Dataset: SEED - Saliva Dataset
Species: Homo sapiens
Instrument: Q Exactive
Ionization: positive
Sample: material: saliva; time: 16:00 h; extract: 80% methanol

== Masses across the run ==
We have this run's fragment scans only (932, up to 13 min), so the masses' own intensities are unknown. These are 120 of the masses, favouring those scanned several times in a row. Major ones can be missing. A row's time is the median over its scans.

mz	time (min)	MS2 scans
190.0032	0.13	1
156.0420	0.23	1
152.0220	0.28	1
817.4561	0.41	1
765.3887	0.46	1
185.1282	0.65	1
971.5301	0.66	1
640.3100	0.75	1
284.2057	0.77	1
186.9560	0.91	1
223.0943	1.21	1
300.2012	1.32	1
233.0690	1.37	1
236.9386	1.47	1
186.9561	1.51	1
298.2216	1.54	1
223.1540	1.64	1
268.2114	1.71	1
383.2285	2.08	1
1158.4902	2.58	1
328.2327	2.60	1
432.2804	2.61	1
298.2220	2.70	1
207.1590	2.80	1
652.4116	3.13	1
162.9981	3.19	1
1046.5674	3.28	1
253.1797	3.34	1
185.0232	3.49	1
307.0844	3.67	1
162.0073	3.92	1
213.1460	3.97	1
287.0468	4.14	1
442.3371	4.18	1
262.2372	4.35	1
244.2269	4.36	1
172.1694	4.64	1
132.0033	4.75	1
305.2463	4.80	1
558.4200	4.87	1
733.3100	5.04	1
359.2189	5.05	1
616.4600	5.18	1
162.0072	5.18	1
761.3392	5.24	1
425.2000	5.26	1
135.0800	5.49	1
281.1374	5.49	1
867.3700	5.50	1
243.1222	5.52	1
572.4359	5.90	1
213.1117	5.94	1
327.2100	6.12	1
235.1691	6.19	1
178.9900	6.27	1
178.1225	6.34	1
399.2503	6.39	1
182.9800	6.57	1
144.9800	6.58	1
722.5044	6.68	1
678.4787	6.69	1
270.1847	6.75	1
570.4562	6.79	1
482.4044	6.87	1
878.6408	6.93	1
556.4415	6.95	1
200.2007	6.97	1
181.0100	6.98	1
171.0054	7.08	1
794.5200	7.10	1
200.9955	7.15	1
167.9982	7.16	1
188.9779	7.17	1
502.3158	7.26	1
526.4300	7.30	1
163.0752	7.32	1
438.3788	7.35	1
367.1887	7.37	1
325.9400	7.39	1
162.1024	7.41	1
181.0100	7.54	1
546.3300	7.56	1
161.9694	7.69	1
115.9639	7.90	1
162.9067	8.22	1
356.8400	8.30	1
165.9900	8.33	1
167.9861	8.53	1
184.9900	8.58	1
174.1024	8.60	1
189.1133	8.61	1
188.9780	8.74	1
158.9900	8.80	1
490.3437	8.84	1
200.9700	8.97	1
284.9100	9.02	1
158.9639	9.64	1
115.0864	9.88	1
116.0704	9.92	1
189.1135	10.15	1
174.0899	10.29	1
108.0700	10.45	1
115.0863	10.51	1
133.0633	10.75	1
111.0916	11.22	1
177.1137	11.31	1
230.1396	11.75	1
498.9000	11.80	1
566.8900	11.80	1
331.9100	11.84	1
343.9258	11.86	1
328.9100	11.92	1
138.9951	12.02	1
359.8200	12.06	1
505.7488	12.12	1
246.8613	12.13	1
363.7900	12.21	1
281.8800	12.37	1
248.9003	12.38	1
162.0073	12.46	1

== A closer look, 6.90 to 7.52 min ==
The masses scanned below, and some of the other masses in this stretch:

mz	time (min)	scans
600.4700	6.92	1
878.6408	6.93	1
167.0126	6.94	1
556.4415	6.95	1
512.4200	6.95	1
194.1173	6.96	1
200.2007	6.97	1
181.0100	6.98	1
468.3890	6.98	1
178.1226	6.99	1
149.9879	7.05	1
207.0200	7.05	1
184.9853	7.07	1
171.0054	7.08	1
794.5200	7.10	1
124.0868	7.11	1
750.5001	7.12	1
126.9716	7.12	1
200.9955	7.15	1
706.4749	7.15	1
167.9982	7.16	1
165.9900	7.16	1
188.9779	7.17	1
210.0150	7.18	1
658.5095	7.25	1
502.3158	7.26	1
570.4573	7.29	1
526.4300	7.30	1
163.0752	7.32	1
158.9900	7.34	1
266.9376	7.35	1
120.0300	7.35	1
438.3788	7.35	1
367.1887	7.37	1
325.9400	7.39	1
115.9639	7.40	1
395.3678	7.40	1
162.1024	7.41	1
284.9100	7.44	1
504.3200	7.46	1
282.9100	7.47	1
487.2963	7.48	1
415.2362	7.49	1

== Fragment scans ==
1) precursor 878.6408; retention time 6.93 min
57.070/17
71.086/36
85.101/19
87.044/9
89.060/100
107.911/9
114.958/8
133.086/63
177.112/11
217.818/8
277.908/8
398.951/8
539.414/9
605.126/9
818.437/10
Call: Fragment formulas: 133.086 C6H13O3+, 89.060 C4H9O2+, 85.101 C6H13+, 71.086 C5H11+. [M+NH4]+ of C43H88O16; a weak lead is CCCCCCCCCCCCCOCCOCCOCCOCCOCCOCCOCCOCCOCCOCCOCCOCCOCCOCCOCCO or something close to it. Confidence 0.51.
Structure candidates for C43H88O16 [M+NH4]+, most likely first:
28% CCCCCCCCCCCCCOCCOCCOCCOCCOCCOCCOCCOCCOCCOCCOCCOCCOCCOCCOCCO
7% CC(C)CCCCCCCCCCOCCOCCOCCOCCOCCOCCOCCOCCOCCOCCOCCOCCOCCOCCOCCO
65% other

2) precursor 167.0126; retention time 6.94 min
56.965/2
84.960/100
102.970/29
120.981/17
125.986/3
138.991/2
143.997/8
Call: Likely inorganic or metal-containing ion. Confidence 0.80.

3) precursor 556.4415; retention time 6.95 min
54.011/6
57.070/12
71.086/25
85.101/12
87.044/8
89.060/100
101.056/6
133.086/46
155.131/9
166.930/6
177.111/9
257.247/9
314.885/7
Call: Peaks explained: 133.086 C6H13O3+, 89.060 C4H9O2+, 71.086 C5H11+, 57.070 C4H9+. [M+NH4]+ of C28H58O9; probably Octaethylene glycol monododecyl ether, CCCCCCCCCCCCOCCOCCOCCOCCOCCOCCOCCOCCO or a near isomer. Confidence 0.73. Likely class: Organooxygen compounds.

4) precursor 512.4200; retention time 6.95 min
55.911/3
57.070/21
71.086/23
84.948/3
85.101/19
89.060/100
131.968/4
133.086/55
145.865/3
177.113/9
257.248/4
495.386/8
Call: Assigned ions: 177.113 C8H17O4+, 133.086 C6H13O3+, 89.060 C4H9O2+, 85.101 C6H13+, 71.086 C5H11+, 57.070 C4H9+. [M+NH4]+ of C26H54O8; a weak lead is Dodecylheptaglycol, CCCCCCCCCCCCOCCOCCOCCOCCOCCOCCOCCO or something close to it. Confidence 0.52. Likely class: Organooxygen compounds.

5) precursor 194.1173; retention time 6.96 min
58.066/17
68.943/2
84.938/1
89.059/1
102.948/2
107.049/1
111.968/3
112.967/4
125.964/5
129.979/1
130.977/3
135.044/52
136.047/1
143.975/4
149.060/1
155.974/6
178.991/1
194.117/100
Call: Losses from the precursor: C3H9N to 135.044. Ion formula C11H16NO2+; adduct and structure open. This scan alone may not settle the call. Confidence 0.95.

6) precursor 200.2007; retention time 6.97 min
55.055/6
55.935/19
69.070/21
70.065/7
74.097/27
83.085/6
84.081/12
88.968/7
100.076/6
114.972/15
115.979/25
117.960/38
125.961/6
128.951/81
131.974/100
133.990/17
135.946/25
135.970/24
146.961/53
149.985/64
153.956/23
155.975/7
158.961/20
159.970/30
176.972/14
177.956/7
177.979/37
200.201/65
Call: Low-mass fragments fit 84.081 C5H10N+, 83.085 C6H11+, 74.097 C4H12N+, 70.065 C4H8N+, 69.070 C5H9+.

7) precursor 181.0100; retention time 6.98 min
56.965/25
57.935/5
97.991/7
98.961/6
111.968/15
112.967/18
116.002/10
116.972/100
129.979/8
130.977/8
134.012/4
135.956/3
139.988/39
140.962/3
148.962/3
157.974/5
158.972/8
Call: Likely inorganic or metal-containing ion. Confidence 0.80.

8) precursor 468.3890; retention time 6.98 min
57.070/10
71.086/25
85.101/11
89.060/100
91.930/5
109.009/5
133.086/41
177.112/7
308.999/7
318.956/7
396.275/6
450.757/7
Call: Assigned ions: 85.101 C6H13+, 71.086 C5H11+, 57.070 C4H9+. [M+NH4]+ of C24H50O7; a weak lead is Hexaethylene glycol monododecyl ether, CCCCCCCCCCCCOCCOCCOCCOCCOCCOCCO or something close to it. Confidence 0.53. Likely class: Organooxygen compounds.

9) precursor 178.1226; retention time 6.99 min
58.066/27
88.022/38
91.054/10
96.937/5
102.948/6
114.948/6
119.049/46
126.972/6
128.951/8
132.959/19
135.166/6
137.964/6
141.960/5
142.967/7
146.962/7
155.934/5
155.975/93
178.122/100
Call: Losses from the precursor: C3H9N to 119.049. Best ion formula, uncertain: C11H16NO+. The call may need more than this one scan.

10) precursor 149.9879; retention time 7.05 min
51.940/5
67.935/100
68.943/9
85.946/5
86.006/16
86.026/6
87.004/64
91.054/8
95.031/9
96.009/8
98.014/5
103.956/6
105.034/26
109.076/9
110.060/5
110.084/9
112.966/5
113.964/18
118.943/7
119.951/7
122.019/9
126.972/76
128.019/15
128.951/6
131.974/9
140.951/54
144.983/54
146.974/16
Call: Likely inorganic or metal-containing ion. Confidence 0.80.

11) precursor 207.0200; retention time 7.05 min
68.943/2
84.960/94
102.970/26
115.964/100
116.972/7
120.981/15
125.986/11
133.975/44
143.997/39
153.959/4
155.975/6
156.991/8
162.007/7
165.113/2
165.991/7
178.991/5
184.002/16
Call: Likely inorganic or metal-containing ion. Confidence 0.80.

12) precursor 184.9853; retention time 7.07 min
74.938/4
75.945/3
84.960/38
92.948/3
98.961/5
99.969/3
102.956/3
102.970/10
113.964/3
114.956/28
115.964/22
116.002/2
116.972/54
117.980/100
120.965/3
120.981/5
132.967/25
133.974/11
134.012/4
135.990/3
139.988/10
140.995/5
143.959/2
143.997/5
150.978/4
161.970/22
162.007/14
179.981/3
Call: Likely inorganic or metal-containing ion. Confidence 0.80.

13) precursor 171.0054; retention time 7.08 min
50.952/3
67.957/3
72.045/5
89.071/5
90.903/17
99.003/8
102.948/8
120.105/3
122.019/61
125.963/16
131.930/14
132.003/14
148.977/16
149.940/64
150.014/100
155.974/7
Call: Best ion formula, uncertain: C8H4NaO3+. This ion alone may not settle the call. Much of the strong signal is not assigned to this ion.

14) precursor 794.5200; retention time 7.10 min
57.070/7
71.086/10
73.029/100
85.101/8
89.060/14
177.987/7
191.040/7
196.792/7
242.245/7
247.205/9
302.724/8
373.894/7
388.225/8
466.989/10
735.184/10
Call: Peaks explained: 89.060 C4H9O2+, 73.029 C3H5O2+. Ion C40H76NO14+, likely [M+NH4]+ of C40H72O14; structure open. Confidence 0.77.
Structure candidates for C40H72O14 [M+NH4]+, most likely first:
12% CCCCCCCCCc1ccc(OCCOCCOCCOCCOCCOCCOCCOCCOCCOCCOCCOCC(=O)OC)cc1
10% CCCCCCCCCc1ccc(OCCOCCOCCOCCOCCOCCOCCOCCOCCOCCOCCOCCC(=O)O)cc1
6% CCCCCCCCCc1ccc(OCCOCCOCCOCCOCCOCCOCCOCCOCCOCCOCCOCCOC=O)cc1 (in silico)
72% other

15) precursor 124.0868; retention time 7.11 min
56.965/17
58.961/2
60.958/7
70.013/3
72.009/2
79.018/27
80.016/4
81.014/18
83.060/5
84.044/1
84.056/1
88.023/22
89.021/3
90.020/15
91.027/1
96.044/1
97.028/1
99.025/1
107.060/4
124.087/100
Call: Losses from the precursor: NH3 to 107.060. Best ion formula, uncertain: C6H10N3+.

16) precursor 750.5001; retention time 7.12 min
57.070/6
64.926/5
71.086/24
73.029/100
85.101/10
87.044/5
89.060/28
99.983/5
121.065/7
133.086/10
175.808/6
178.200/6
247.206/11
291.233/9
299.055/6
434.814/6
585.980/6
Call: Ion C38H72NO13+, likely [M+NH4]+ of C38H68O13; structure open. Confidence 0.84. Likely class: Phenol ethers.
Structure candidates for C38H68O13 [M+NH4]+, most likely first:
13% CCCCCCCCCc1ccc(OCCOCCOCCOCCOCCOCCOCCOCCOCCOCCOCCC(=O)O)cc1
10% CCCCCCCCCc1ccc(OCCOCCOCCOCCOCCOCCOCCOCCOCCOCCOCC(=O)OC)cc1
10% CCCCCCCCCc1ccc(OCCOCCOCCOCCOCCOCCOCCOCCOCCOCCOCCOC=O)cc1 (in silico)
67% other

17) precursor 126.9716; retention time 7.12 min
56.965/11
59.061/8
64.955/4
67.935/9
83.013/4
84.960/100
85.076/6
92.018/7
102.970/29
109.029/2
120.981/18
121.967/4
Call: Likely inorganic or metal-containing ion. Confidence 0.80.

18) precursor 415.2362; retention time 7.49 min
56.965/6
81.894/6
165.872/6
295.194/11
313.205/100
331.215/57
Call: Candidate ion formulas, none certain: C27H31N2O2+, score 0.11.

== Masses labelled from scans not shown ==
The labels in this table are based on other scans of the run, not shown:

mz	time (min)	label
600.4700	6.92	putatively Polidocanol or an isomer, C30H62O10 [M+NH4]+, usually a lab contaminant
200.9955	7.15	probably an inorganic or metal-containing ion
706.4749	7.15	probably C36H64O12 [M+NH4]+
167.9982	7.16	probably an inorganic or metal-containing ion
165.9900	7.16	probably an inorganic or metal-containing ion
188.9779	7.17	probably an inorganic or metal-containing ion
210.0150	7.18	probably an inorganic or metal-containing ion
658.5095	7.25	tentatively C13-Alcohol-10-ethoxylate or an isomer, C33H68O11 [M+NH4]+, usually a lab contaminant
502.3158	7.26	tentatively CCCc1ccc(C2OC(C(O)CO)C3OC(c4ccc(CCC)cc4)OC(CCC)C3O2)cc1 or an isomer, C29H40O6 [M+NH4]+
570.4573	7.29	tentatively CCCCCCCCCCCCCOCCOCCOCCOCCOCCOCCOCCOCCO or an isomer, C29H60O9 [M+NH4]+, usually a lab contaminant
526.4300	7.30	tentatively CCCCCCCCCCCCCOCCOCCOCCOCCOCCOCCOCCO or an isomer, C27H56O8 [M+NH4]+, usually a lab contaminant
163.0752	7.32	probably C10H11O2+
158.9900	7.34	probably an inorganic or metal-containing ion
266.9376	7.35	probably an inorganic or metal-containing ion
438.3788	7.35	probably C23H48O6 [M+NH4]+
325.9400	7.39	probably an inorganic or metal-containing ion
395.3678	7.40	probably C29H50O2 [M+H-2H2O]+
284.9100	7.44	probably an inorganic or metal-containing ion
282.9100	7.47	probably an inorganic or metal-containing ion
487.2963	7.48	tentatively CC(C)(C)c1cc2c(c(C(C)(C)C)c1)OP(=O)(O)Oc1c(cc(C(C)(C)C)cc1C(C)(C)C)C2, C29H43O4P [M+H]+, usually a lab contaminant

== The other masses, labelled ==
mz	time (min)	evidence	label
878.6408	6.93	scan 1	tentatively CCCCCCCCCCCCCOCCOCCOCCOCCOCCOCCOCCOCCOCCOCCOCCOCCOCCOCCOCCO or an isomer, C43H88O16 [M+NH4]+, usually a lab contaminant
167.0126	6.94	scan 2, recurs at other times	probably an inorganic or metal-containing ion (perhaps background, or a peak's tail)
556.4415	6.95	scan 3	likely Octaethylene glycol monododecyl ether or an isomer, C28H58O9 [M+NH4]+, usually a lab contaminant
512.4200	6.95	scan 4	tentatively Dodecylheptaglycol or an isomer, C26H54O8 [M+NH4]+, usually a lab contaminant
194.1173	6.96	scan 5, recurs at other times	probably C11H16NO2+ (perhaps background, or a peak's tail)
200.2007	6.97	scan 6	unknown
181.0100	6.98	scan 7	probably an inorganic or metal-containing ion
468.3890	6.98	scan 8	tentatively Hexaethylene glycol monododecyl ether or an isomer, C24H50O7 [M+NH4]+, usually a lab contaminant
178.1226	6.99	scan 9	tentatively C11H16NO+
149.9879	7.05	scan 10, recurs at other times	probably an inorganic or metal-containing ion (perhaps background, or a peak's tail)
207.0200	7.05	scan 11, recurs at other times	probably an inorganic or metal-containing ion (perhaps background, or a peak's tail)
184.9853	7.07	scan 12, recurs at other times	probably an inorganic or metal-containing ion (perhaps background, or a peak's tail)
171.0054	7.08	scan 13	tentatively C8H4NaO3+ (the spectrum may be mixed)
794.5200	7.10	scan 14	probably C40H72O14 [M+NH4]+
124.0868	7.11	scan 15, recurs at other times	tentatively C6H10N3+ (perhaps background, or a peak's tail)
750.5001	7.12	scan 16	probably C38H68O13 [M+NH4]+
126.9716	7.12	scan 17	probably an inorganic or metal-containing ion
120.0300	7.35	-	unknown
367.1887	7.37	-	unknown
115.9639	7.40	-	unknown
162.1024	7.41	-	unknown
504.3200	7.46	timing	probably [M+NH4]+ of the molecule that gives 487.2963 (C29H43O4P), usually a lab contaminant
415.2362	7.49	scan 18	unknown

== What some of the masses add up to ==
- At 7.48 min, 2 masses probably come from one molecule, tentatively CC(C)(C)c1cc2c(c(C(C)(C)C)c1)OP(=O)(O)Oc1c(cc(C(C)(C)C)cc1C(C)(C)C)C2 (C29H43O4P), usually a lab contaminant: 487.2963 [M+H]+ and 504.3200 [M+NH4]+.